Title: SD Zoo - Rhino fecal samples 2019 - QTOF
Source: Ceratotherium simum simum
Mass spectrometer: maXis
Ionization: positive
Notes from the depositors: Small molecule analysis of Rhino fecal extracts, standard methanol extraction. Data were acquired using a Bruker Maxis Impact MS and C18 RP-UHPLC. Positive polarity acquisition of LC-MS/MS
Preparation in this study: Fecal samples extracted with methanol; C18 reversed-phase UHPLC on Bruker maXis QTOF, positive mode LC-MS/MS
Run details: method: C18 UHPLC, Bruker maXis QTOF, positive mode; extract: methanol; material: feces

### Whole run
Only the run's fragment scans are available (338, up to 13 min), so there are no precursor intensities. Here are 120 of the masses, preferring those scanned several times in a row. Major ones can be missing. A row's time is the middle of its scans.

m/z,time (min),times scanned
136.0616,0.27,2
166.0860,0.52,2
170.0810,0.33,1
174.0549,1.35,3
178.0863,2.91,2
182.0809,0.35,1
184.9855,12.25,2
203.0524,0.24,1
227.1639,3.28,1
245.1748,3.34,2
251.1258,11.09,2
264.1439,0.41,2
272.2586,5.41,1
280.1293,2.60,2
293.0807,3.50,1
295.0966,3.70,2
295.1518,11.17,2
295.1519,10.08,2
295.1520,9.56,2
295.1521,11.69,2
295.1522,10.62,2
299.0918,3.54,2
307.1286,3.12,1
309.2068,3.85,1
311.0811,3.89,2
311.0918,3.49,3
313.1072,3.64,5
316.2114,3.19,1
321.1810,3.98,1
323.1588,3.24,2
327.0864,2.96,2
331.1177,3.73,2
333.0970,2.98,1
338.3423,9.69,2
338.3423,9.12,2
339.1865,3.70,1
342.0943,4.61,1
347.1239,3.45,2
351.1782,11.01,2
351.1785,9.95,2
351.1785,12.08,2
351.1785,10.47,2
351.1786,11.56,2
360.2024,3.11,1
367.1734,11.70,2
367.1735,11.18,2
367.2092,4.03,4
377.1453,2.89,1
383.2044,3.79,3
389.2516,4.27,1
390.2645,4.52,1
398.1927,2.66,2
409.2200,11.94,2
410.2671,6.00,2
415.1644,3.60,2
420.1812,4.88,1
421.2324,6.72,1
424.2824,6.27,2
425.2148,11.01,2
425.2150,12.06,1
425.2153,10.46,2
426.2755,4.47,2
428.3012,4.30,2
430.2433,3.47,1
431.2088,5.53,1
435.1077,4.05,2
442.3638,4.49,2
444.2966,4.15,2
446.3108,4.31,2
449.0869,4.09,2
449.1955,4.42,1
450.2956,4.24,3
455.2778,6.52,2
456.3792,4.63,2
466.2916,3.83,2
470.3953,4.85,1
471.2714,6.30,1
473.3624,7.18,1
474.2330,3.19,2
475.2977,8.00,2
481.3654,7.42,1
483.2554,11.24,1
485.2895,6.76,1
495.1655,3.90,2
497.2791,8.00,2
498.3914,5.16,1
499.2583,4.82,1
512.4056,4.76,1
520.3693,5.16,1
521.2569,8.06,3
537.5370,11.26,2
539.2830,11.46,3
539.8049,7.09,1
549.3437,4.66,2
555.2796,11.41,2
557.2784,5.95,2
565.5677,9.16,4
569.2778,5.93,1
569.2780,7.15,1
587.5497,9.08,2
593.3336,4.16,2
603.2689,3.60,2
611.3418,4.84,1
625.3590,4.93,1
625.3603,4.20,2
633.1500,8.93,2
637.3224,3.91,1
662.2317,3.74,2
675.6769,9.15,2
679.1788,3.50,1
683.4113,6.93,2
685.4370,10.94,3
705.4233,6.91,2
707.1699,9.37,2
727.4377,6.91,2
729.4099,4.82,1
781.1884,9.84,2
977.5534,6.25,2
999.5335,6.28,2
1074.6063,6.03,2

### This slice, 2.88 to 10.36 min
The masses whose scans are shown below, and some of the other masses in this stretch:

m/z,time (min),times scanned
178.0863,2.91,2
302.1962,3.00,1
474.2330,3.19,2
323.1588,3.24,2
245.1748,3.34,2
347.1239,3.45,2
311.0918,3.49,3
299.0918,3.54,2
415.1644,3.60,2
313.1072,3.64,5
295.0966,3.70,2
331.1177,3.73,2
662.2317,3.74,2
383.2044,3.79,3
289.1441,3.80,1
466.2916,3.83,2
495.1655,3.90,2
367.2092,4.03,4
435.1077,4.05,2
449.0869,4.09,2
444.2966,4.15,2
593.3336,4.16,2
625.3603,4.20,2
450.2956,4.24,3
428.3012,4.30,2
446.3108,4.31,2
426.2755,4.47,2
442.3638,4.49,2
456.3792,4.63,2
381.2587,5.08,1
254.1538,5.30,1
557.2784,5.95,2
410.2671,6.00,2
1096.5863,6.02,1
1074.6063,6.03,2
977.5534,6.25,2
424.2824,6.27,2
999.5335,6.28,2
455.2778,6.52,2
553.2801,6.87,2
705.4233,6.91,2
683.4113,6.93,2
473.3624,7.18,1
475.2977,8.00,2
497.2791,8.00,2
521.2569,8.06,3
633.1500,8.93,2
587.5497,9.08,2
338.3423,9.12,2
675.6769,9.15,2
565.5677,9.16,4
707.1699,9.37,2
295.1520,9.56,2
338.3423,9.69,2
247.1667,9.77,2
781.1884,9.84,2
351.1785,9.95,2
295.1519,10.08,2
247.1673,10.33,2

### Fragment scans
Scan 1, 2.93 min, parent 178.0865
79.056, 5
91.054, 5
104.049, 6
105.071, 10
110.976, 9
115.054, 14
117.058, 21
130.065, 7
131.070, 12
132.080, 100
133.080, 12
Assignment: C10H12NO2+; most likely C10H11NO2 as [M+H]+. No structure assigned.
Fragment ions:
  132.080: C9H10N+ loss of CH2O2
  130.065: C9H8N+ loss of CH4O2
  117.058: C8H7N+•
  115.054: C9H7+ loss of CH5NO2
  104.049: C7H6N+ loss of C3H6O2
  91.054: C7H7+ loss of C3H5NO2
Candidates for C10H11NO2 [M+H]+, with the chance of each:
  1,2,3,4-tetrahydroquinoline-2-carboxylic acid, O=C(O)C1CCc2ccccc2N1 44%
  1,2,3,4-tetrahydroquinolin-2-yl formate, O=COC1CCc2ccccc2N1 4%
  other 52%

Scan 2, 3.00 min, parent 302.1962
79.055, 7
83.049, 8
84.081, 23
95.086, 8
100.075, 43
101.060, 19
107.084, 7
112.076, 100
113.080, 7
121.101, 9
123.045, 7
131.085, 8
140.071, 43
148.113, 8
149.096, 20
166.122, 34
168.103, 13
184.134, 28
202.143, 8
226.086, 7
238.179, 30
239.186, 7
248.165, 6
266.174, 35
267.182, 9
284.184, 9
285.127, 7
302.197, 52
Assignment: The ion is C15H28NO5+.
Fragment ions:
  302.197: C15H28NO5+ (precursor)
  266.174: C15H24NO3+ loss of 2 H2O
  248.165: C15H22NO2+ loss of 3 H2O
  238.179: C14H24NO2+ loss of CH2O2 + H2O
  202.143: C10H20NO3+
  184.134: C10H18NO2+
  168.103: C9H14NO2+
  166.122: C10H16NO+
  149.096: C10H13O+
  140.071: C7H10NO2+
  131.085: C10H11+
  121.101: C9H13+
  112.076: C6H10NO+
  101.060: C5H9O2+
  100.075: C5H10NO+
  95.086: C7H11+
  84.081: C5H10N+
  83.049: C5H7O+
  79.055: C6H7+

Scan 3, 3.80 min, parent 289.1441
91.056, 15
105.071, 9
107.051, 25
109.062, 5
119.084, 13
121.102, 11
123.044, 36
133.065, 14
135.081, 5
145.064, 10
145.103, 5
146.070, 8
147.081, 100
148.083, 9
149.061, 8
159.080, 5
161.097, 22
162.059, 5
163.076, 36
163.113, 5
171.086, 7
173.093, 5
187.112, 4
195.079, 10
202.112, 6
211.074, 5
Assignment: C17H21O4+; most likely C17H20O4 as [M+H]+. No structure assigned.
Fragment ions:
  211.074: C14H11O2+
  195.079: C14H11O+
  187.112: C13H15O+
  163.113: C11H15O+
  163.076: C10H11O2+
  161.097: C11H13O+
  159.080: C11H11O+
  147.081: C10H11O+
  145.064: C10H9O+
  135.081: C9H11O+
  133.065: C9H9O+
  123.044: C7H7O2+
  121.102: C9H13+
  105.071: C8H9+

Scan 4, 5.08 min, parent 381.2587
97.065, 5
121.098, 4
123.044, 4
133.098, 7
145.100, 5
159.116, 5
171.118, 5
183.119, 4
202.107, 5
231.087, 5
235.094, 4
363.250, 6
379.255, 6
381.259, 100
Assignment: Tentative composition C23H35F2O2+.

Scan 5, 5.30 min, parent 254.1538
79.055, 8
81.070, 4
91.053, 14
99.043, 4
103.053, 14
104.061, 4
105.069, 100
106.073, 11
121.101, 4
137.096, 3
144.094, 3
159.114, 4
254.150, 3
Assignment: The ion is C17H20NO+.
Fragment ions:
  121.101: C9H13+
  105.069: C8H9+
  103.053: C8H7+
  79.055: C6H7+

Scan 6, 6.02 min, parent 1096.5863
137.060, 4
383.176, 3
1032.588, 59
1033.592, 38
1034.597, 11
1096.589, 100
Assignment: [M+Na]+ of C56H83N9O10S; a weak lead is CCC(C)C1N=C(O)C(CC(C)C)N=C(O)C(CC[S+](C)[O-])N=C(O)C(C(C)CC)N=C(O)C(C(C)C)N=C(O)C(Cc2ccccc2)N=C(O)C(Cc2ccccc2)N=C(O)C2CCCN2C(=O)C2CCCN2C1=O or something close to it.
Candidates for C56H83N9O10S [M+Na]+, with the chance of each:
  CCC(C)C1N=C(O)C(CC(C)C)N=C(O)C(CC[S+](C)[O-])N=C(O)C(C(C)CC)N=C(O)C(C(C)C)N=C(O)C(Cc2ccccc2)N=C(O)C(Cc2ccccc2)N=C(O)C2CCCN2C(=O)C2CCCN2C1=O 26%
  Cyclolinopeptide C, CCC(C)C1NC(=O)C(CC[S+](C)[O-])NC(=O)C(C(C)CC)NC(=O)C(C(C)C)NC(=O)C(Cc2ccccc2)NC(=O)C(Cc2ccccc2)NC(=O)C2CCCN2C(=O)C2CCCN2C(=O)C(C(C)CC)NC1=O 14%
  other 60%

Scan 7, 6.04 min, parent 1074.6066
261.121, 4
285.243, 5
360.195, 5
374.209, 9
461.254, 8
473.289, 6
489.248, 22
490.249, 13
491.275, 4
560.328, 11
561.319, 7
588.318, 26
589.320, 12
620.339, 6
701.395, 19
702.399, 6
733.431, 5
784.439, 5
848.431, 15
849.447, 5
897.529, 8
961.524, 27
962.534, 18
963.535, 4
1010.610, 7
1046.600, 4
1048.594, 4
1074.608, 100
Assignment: Appears at about the same time as scan 6, and the two masses fit one molecule, C56H83N9O10S, as [M+Na]+ there and [M+H]+ here. The ion is then C56H84N9O10S+.
Fragment ions:
  1074.608: C56H84N9O10S+ (precursor)
  1048.594: C54H82N9O10S+ loss of C2H2
  285.243: C17H33O3+
Candidates for C56H83N9O10S [M+H]+, with the chance of each:
  CCC(C)C1N=C(O)C(CC(C)C)N=C(O)C(CC[S+](C)[O-])N=C(O)C(C(C)CC)N=C(O)C(C(C)C)N=C(O)C(Cc2ccccc2)N=C(O)C(Cc2ccccc2)N=C(O)C2CCCN2C(=O)C2CCCN2C1=O 47%
  Cyclolinopeptide C, CCC(C)C1NC(=O)C(CC[S+](C)[O-])NC(=O)C(C(C)CC)NC(=O)C(C(C)C)NC(=O)C(Cc2ccccc2)NC(=O)C(Cc2ccccc2)NC(=O)C2CCCN2C(=O)C2CCCN2C(=O)C(C(C)CC)NC1=O 17%
  other 36%

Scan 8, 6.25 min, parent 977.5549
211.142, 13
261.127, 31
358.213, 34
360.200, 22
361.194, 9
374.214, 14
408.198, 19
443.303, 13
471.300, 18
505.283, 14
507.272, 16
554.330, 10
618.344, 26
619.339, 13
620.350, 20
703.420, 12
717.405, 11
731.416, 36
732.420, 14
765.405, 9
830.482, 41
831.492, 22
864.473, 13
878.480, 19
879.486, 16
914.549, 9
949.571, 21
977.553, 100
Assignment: [M+H]+ of C51H76N8O9S; a weak lead is Cyclolinopeptide E, CCC(C)C1NC(=O)C(Cc2ccccc2)NC(=O)C(C(C)CC)NC(=O)C2CCCN2C(=O)C(Cc2ccccc2)NC(=O)C(C(C)C)NC(=O)C(C(C)CC)NC(=O)C(CC[S+](C)[O-])NC1=O or something close to it. Class: Carboxylic acids and derivatives. This scan alone may not settle the call.
Fragment ions:
  977.553: C51H77N8O9S+ (precursor)
  878.480: C46H68N7O8S+ loss of C5H9NO

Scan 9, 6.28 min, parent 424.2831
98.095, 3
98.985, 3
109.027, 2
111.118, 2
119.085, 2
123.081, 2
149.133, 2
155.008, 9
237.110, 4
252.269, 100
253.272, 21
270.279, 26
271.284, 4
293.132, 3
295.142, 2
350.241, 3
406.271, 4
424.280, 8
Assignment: C20H43NO6P+; most likely C20H42NO6P as [M+H]+. No structure assigned. Class: Glycerophospholipids.
Fragment ions:
  424.280: C20H43NO6P+ (precursor)
  406.271: C20H41NO5P+ loss of H2O
  270.279: C17H36NO+
  252.269: C17H34N+

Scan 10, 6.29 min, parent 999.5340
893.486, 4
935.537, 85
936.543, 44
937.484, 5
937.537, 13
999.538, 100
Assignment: Appears at about the same time as scan 8, and together they fit one molecule, C51H76N8O9S, as [M+H]+ there and [M+Na]+ here. The ion is then C51H76N8NaO9S+.
Fragment ions:
  999.538: C51H76N8NaO9S+ (precursor)
  937.484: C50H70N6NaO8S+ loss of CH6N2O
Candidates for C51H76N8O9S [M+Na]+, with the chance of each:
  CCC(C)C1N=C(O)C(Cc2ccccc2)N=C(O)C(CC(C)C)N=C(O)C2CCCN2C(=O)C(Cc2ccccc2)N=C(O)C(C(C)C)N=C(O)C(CC(C)C)N=C(O)C(CC[S+](C)[O-])N=C1O 43%
  Cyclolinopeptide E, CCC(C)C1NC(=O)C(Cc2ccccc2)NC(=O)C(C(C)CC)NC(=O)C2CCCN2C(=O)C(Cc2ccccc2)NC(=O)C(C(C)C)NC(=O)C(C(C)CC)NC(=O)C(CC[S+](C)[O-])NC1=O 10%
  other 47%

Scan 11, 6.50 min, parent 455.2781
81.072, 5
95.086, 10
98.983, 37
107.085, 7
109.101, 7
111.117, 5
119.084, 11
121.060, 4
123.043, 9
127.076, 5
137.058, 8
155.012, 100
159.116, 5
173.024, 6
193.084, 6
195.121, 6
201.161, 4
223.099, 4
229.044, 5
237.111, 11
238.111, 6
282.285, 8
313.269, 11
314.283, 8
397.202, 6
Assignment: Tentative composition C21H44O8P+. This scan alone may not settle the call.

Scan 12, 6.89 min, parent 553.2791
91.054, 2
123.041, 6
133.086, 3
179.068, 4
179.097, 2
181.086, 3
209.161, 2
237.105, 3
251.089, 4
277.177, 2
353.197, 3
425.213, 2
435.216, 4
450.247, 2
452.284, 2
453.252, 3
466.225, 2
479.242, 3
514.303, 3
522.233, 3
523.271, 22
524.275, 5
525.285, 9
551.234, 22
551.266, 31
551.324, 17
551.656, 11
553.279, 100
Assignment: Tentative composition C30H42NaO8+. This scan alone may not settle the call.

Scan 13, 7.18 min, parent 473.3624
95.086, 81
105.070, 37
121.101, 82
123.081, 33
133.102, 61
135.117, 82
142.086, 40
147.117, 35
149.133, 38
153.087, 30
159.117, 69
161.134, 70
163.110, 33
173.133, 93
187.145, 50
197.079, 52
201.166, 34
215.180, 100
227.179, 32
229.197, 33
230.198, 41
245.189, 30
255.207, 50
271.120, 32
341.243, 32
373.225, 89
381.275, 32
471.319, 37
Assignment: The ion is C30H49O4+.
Fragment ions:
  245.189: C17H25O+
  227.179: C17H23+
  215.180: C16H23+
  173.133: C13H17+
  159.117: C12H15+
  149.133: C11H17+
  147.117: C11H15+
  135.117: C10H15+
  133.102: C10H13+
  123.081: C8H11O+
  121.101: C9H13+
  105.070: C8H9+
  95.086: C7H11+

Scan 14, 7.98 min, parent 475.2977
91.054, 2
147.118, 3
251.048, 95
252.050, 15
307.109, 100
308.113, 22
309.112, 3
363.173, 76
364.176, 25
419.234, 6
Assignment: C28H44O4P+; most likely C28H43O4P as [M+H]+. No structure assigned.
Fragment ions:
  419.234: C24H36O4P+ loss of C4H8
  363.173: C20H28O4P+
  307.109: C16H20O4P+

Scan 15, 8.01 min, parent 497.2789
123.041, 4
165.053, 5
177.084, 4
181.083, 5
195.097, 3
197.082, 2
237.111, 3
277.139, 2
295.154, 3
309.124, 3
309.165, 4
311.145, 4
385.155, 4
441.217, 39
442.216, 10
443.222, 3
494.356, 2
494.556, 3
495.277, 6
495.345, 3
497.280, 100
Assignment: Elutes with scan 14, and together they fit one molecule, C28H43O4P, as [M+H]+ there and [M+Na]+ here. Going by this scan only: [M+H]+ of C24H40N4O5S; best candidate, uncertain: Cc1c(C)c(S(=O)(=O)NC(N)=NCCCC(N)C(=O)OC(C)(C)C)c(C)c2c1OC(C)(C)CC2. This scan alone may not settle the call.
Fragment ions:
  441.217: C20H33N4O5S+ loss of C4H8
  385.155: C16H25N4O5S+
  311.145: C15H23N2O3S+
  309.165: C16H25N2O2S+
  309.124: C10H21N4O5S+
  295.154: C16H23O5+
  277.139: C15H21N2OS+
  237.111: C13H17O4+
  195.097: C6H15N2O5+
  181.083: C5H13N2O5+
Candidates for C24H40N4O5S [M+H]+, with the chance of each:
  Cc1c(C)c(S(=O)(=O)NC(N)=NCCCC(N)C(=O)OC(C)(C)C)c(C)c2c1OC(C)(C)CC2 53%
  other 47%

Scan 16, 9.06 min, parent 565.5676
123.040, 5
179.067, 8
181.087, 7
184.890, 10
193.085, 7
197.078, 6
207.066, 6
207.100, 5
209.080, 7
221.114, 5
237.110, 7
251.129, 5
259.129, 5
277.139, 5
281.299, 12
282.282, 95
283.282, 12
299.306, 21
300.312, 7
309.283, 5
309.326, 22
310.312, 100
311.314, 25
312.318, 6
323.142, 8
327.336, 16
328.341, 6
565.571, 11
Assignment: C36H73N2O2+; most likely C36H72N2O2 as [M+H]+. No structure assigned.
Fragment ions:
  565.571: C36H73N2O2+ (precursor)
  327.336: C20H43N2O+
  310.312: C20H40NO+
  309.326: C20H41N2+
  299.306: C18H39N2O+
Candidates for C36H72N2O2 [M+H]+, with the chance of each:
  N-[2-(hexadecanoylamino)ethyl]octadecanamide, CCCCCCCCCCCCCCCCCC(=O)NCCNC(=O)CCCCCCCCCCCCCCC 31%
  N-[4-(hexadecanoylamino)butyl]hexadecanamide, CCCCCCCCCCCCCCCC(=O)NCCCCNC(=O)CCCCCCCCCCCCCCC 15%
  other 54%

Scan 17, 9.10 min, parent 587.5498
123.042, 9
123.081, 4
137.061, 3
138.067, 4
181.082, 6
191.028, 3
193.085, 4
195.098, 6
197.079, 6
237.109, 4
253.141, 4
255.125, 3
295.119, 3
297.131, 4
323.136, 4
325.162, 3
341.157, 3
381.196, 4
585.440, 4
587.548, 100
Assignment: Comes out with scan 16, and the two masses fit one molecule, C36H72N2O2, as [M+H]+ there and [M+Na]+ here. So this ion is probably C36H72N2NaO2+.

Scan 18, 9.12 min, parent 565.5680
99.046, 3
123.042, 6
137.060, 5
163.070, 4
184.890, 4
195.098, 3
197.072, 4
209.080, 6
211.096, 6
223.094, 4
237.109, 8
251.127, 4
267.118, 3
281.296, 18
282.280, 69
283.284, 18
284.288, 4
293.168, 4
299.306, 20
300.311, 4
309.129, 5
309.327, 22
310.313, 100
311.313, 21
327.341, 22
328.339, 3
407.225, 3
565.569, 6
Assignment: The ion is C36H73N2O2+. This scan alone may not settle the call.

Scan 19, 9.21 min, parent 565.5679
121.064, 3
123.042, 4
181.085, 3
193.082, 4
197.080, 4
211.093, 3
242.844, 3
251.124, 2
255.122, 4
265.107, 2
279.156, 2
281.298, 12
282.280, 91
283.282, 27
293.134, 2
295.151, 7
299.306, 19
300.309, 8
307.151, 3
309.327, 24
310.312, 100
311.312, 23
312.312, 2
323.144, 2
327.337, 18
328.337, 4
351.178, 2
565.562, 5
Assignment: [M+H]+ of C36H72N2O2; probably N-[2-(hexadecanoylamino)ethyl]octadecanamide, CCCCCCCCCCCCCCCCCC(=O)NCCNC(=O)CCCCCCCCCCCCCCC or a near isomer. This scan alone may not settle the call.
Fragment ions:
  565.562: C36H73N2O2+ (precursor)
  327.337: C20H43N2O+
  310.312: C20H40NO+
  309.327: C20H41N2+
  299.306: C18H39N2O+
  282.280: C18H36NO+

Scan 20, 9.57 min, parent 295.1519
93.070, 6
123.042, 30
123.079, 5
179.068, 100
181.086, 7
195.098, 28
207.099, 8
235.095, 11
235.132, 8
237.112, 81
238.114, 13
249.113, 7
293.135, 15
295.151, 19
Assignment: Tentative composition C14H24NaO5+.
Fragment ions:
  295.151: C14H24NaO5+ (precursor)
  235.132: C14H19O3+
  235.095: C11H16NaO4+ loss of C3H8O
  207.099: C10H16NaO3+ loss of C4H8O2
  195.098: C9H16NaO3+
  181.086: C10H13O3+
  179.068: C8H12NaO3+
  123.079: C6H12NaO+
  123.042: C5H8NaO2+
  93.070: C7H9+
Candidates for C14H24O5 [M+Na]+, with the chance of each:
  1,2-bis[(4S)-2,2-dimethyl-1,3-dioxolan-4-yl]but-3-en-2-ol, C=CC(O)(CC1COC(C)(C)O1)C1COC(C)(C)O1 16%
  other 84%

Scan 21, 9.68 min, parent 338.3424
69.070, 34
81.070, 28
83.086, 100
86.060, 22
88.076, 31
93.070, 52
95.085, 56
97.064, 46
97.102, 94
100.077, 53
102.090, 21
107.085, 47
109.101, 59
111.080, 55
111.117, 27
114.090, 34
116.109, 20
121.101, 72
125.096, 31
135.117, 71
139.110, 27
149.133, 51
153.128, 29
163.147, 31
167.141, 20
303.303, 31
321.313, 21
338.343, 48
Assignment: C22H44NO+; most likely C22H43NO as [M+H]+. No structure assigned.
Fragment ions:
  338.343: C22H44NO+ (precursor)
  321.313: C22H41O+ loss of NH3
  303.303: C22H39+ loss of H2O + NH3
  163.147: C12H19+
  153.128: C10H17O+
  149.133: C11H17+
  135.117: C10H15+
  125.096: C8H13O+
  121.101: C9H13+
  114.090: C6H12NO+
  111.117: C8H15+
  111.080: C7H11O+
  109.101: C8H13+
  107.085: C8H11+
  102.090: C5H12NO+
  97.102: C7H13+
  97.064: C6H9O+
  95.085: C7H11+
  93.070: C7H9+
  88.076: C4H10NO+
  86.060: C4H8NO+
  83.086: C6H11+
  81.070: C6H9+
  69.070: C5H9+

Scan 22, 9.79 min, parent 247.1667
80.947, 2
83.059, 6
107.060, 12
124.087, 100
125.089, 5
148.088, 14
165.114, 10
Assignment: Tentative composition C12H19N6+.
Fragment ions:
  165.114: C8H13N4+ loss of C4H6N2
  148.088: C8H10N3+ loss of C4H9N3
  124.087: C6H10N3+
  107.060: C6H7N2+

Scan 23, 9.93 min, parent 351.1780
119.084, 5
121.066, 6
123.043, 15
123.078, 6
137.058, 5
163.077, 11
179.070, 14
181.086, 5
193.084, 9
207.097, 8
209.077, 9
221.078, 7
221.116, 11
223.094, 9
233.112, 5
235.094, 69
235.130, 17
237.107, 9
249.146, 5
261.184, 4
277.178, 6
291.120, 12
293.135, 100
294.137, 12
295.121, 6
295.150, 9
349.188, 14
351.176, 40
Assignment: C17H28NaO6+; most likely C17H28O6 as [M+Na]+. No structure assigned.
Fragment ions:
  351.176: C17H28NaO6+ (precursor)
  295.150: C14H24NaO5+ loss of C3H4O
  293.135: C14H22NaO5+ loss of C3H6O
  291.120: C14H20NaO5+ loss of C3H8O
  277.178: C15H26NaO3+ loss of C2H2O3
  249.146: C13H22NaO3+
  235.130: C12H20NaO3+
  235.094: C11H16NaO4+
  223.094: C10H16NaO4+
  221.078: C10H14NaO4+
  209.077: C9H14NaO4+
  193.084: C9H14NaO3+
  181.086: C10H13O3+
  179.070: C10H11O3+
  137.058: C6H10NaO2+
  123.078: C6H12NaO+
  123.043: C7H7O2+
  121.066: C8H9O+

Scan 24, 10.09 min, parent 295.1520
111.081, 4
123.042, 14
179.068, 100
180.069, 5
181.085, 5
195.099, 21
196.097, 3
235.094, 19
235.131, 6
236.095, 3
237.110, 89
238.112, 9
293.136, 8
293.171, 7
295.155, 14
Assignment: Tentative composition C14H24NaO5+.
Fragment ions:
  295.155: C14H24NaO5+ (precursor)
  237.110: C11H18NaO4+ loss of C3H6O
  235.131: C12H20NaO3+ loss of C2H4O2
  235.094: C11H16NaO4+ loss of C3H8O
  195.099: C9H16NaO3+
  181.085: C10H13O3+
  179.068: C8H12NaO3+
  123.042: C5H8NaO2+
  111.081: C7H11O+
Candidates for C14H24O5 [M+Na]+, with the chance of each:
  1,2-bis[(4S)-2,2-dimethyl-1,3-dioxolan-4-yl]but-3-en-2-ol, C=CC(O)(CC1COC(C)(C)O1)C1COC(C)(C)O1 16%
  other 84%

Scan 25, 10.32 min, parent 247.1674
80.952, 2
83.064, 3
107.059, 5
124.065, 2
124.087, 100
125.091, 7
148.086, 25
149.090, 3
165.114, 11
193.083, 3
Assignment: Tentative composition C12H19N6+.
Fragment ions:
  165.114: C8H13N4+ loss of C4H6N2
  148.086: C8H10N3+ loss of C4H9N3
  124.087: C6H10N3+
  107.059: C6H7N2+

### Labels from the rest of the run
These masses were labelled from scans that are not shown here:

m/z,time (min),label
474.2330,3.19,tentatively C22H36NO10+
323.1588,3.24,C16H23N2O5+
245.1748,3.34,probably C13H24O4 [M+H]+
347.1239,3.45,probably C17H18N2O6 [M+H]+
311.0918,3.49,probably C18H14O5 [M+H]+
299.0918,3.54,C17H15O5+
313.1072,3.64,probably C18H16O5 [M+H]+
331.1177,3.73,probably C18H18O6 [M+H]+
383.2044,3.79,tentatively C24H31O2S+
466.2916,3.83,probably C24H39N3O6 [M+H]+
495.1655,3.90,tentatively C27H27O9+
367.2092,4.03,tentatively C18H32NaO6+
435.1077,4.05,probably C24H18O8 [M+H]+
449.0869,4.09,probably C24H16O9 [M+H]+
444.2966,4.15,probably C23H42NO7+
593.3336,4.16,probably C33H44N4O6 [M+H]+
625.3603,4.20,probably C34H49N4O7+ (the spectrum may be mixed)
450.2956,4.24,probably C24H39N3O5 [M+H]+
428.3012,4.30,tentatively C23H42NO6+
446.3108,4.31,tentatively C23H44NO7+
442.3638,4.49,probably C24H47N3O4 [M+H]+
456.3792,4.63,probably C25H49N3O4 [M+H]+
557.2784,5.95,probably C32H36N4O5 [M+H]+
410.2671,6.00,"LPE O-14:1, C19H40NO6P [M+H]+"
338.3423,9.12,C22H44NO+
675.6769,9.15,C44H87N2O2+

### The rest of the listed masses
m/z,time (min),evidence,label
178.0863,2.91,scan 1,probably C10H11NO2 [M+H]+
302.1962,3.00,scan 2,C15H28NO5+
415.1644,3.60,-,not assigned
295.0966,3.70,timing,probably [M+H-2H2O]+ of the molecule that gives 331.1177 (C18H18O6)
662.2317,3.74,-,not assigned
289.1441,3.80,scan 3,probably C17H20O4 [M+H]+
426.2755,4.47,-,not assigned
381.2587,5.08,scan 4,tentatively C23H35F2O2+
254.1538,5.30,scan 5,C17H20NO+
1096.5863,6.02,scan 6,"tentatively CCC(C)C1N=C(O)C(CC(C)C)N=C(O)C(CC[S+](C)[O-])N=C(O)C(C(C)CC)N=C(O)C(C(C)C)N=C(O)C(Cc2ccccc2)N=C(O)C(Cc2ccccc2)N=C(O)C2CCCN2C(=O)C2CCCN2C1=O or an isomer, C56H83N9O10S [M+Na]+"
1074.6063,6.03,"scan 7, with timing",probably [M+H]+ of the molecule that gives 1096.5863 (C56H83N9O10S)
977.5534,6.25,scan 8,"tentatively Cyclolinopeptide E or an isomer, C51H76N8O9S [M+H]+"
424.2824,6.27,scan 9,probably C20H42NO6P [M+H]+
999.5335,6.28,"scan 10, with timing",probably [M+Na]+ of the molecule that gives 977.5534 (tentatively Cyclolinopeptide E or an isomer)
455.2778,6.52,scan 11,tentatively C21H44O8P+
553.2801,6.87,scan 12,tentatively C30H42NaO8+
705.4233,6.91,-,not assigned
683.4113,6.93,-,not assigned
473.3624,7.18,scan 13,C30H49O4+
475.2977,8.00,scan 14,probably C28H43O4P [M+H]+
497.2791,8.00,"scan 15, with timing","tentatively Cc1c(C)c(S(=O)(=O)NC(N)=NCCCC(N)C(=O)OC(C)(C)C)c(C)c2c1OC(C)(C)CC2, C24H40N4O5S [M+H]+, though it may just be [M+Na]+ of the molecule that gives 475.2977 (C28H43O4P)"
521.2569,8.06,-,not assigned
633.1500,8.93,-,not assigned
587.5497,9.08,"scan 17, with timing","probably [M+Na]+ of the molecule that gives 565.5677 (likely N-[2-(hexadecanoylamino)ethyl]octadecanamide or an isomer), usually a lab contaminant"
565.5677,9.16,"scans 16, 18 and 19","likely N-[2-(hexadecanoylamino)ethyl]octadecanamide or an isomer, C36H72N2O2 [M+H]+, usually a lab contaminant"
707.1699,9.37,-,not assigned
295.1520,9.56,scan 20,tentatively C14H24NaO5+
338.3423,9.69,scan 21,probably C22H43NO [M+H]+
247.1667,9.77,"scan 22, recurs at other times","tentatively C12H19N6+ (perhaps background, or a peak's tail)"
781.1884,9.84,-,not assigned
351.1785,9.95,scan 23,probably C17H28O6 [M+Na]+
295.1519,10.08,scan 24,tentatively C14H24NaO5+
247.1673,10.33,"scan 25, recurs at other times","tentatively C12H19N6+ (perhaps background, or a peak's tail)"

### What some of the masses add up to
- At 3.73 min, 2 masses probably come from one molecule, C18H18O6: 331.1177 [M+H]+ and 295.0966 [M+H-2H2O]+.
- At 6.02 min, 2 masses probably come from one molecule, tentatively CCC(C)C1N=C(O)C(CC(C)C)N=C(O)C(CC[S+](C)[O-])N=C(O)C(C(C)CC)N=C(O)C(C(C)C)N=C(O)C(Cc2ccccc2)N=C(O)C(Cc2ccccc2)N=C(O)C2CCCN2C(=O)C2CCCN2C1=O or an isomer (C56H83N9O10S): 1096.5863 [M+Na]+ and 1074.6063 [M+H]+.
- At 6.25 min, 2 masses probably come from one molecule, tentatively Cyclolinopeptide E or an isomer (C51H76N8O9S): 977.5534 [M+H]+ and 999.5335 [M+Na]+.
- At 9.16 min, 2 masses probably come from one molecule, likely N-[2-(hexadecanoylamino)ethyl]octadecanamide or an isomer (C36H72N2O2), usually a lab contaminant: 565.5677 [M+H]+ and 587.5497 [M+Na]+.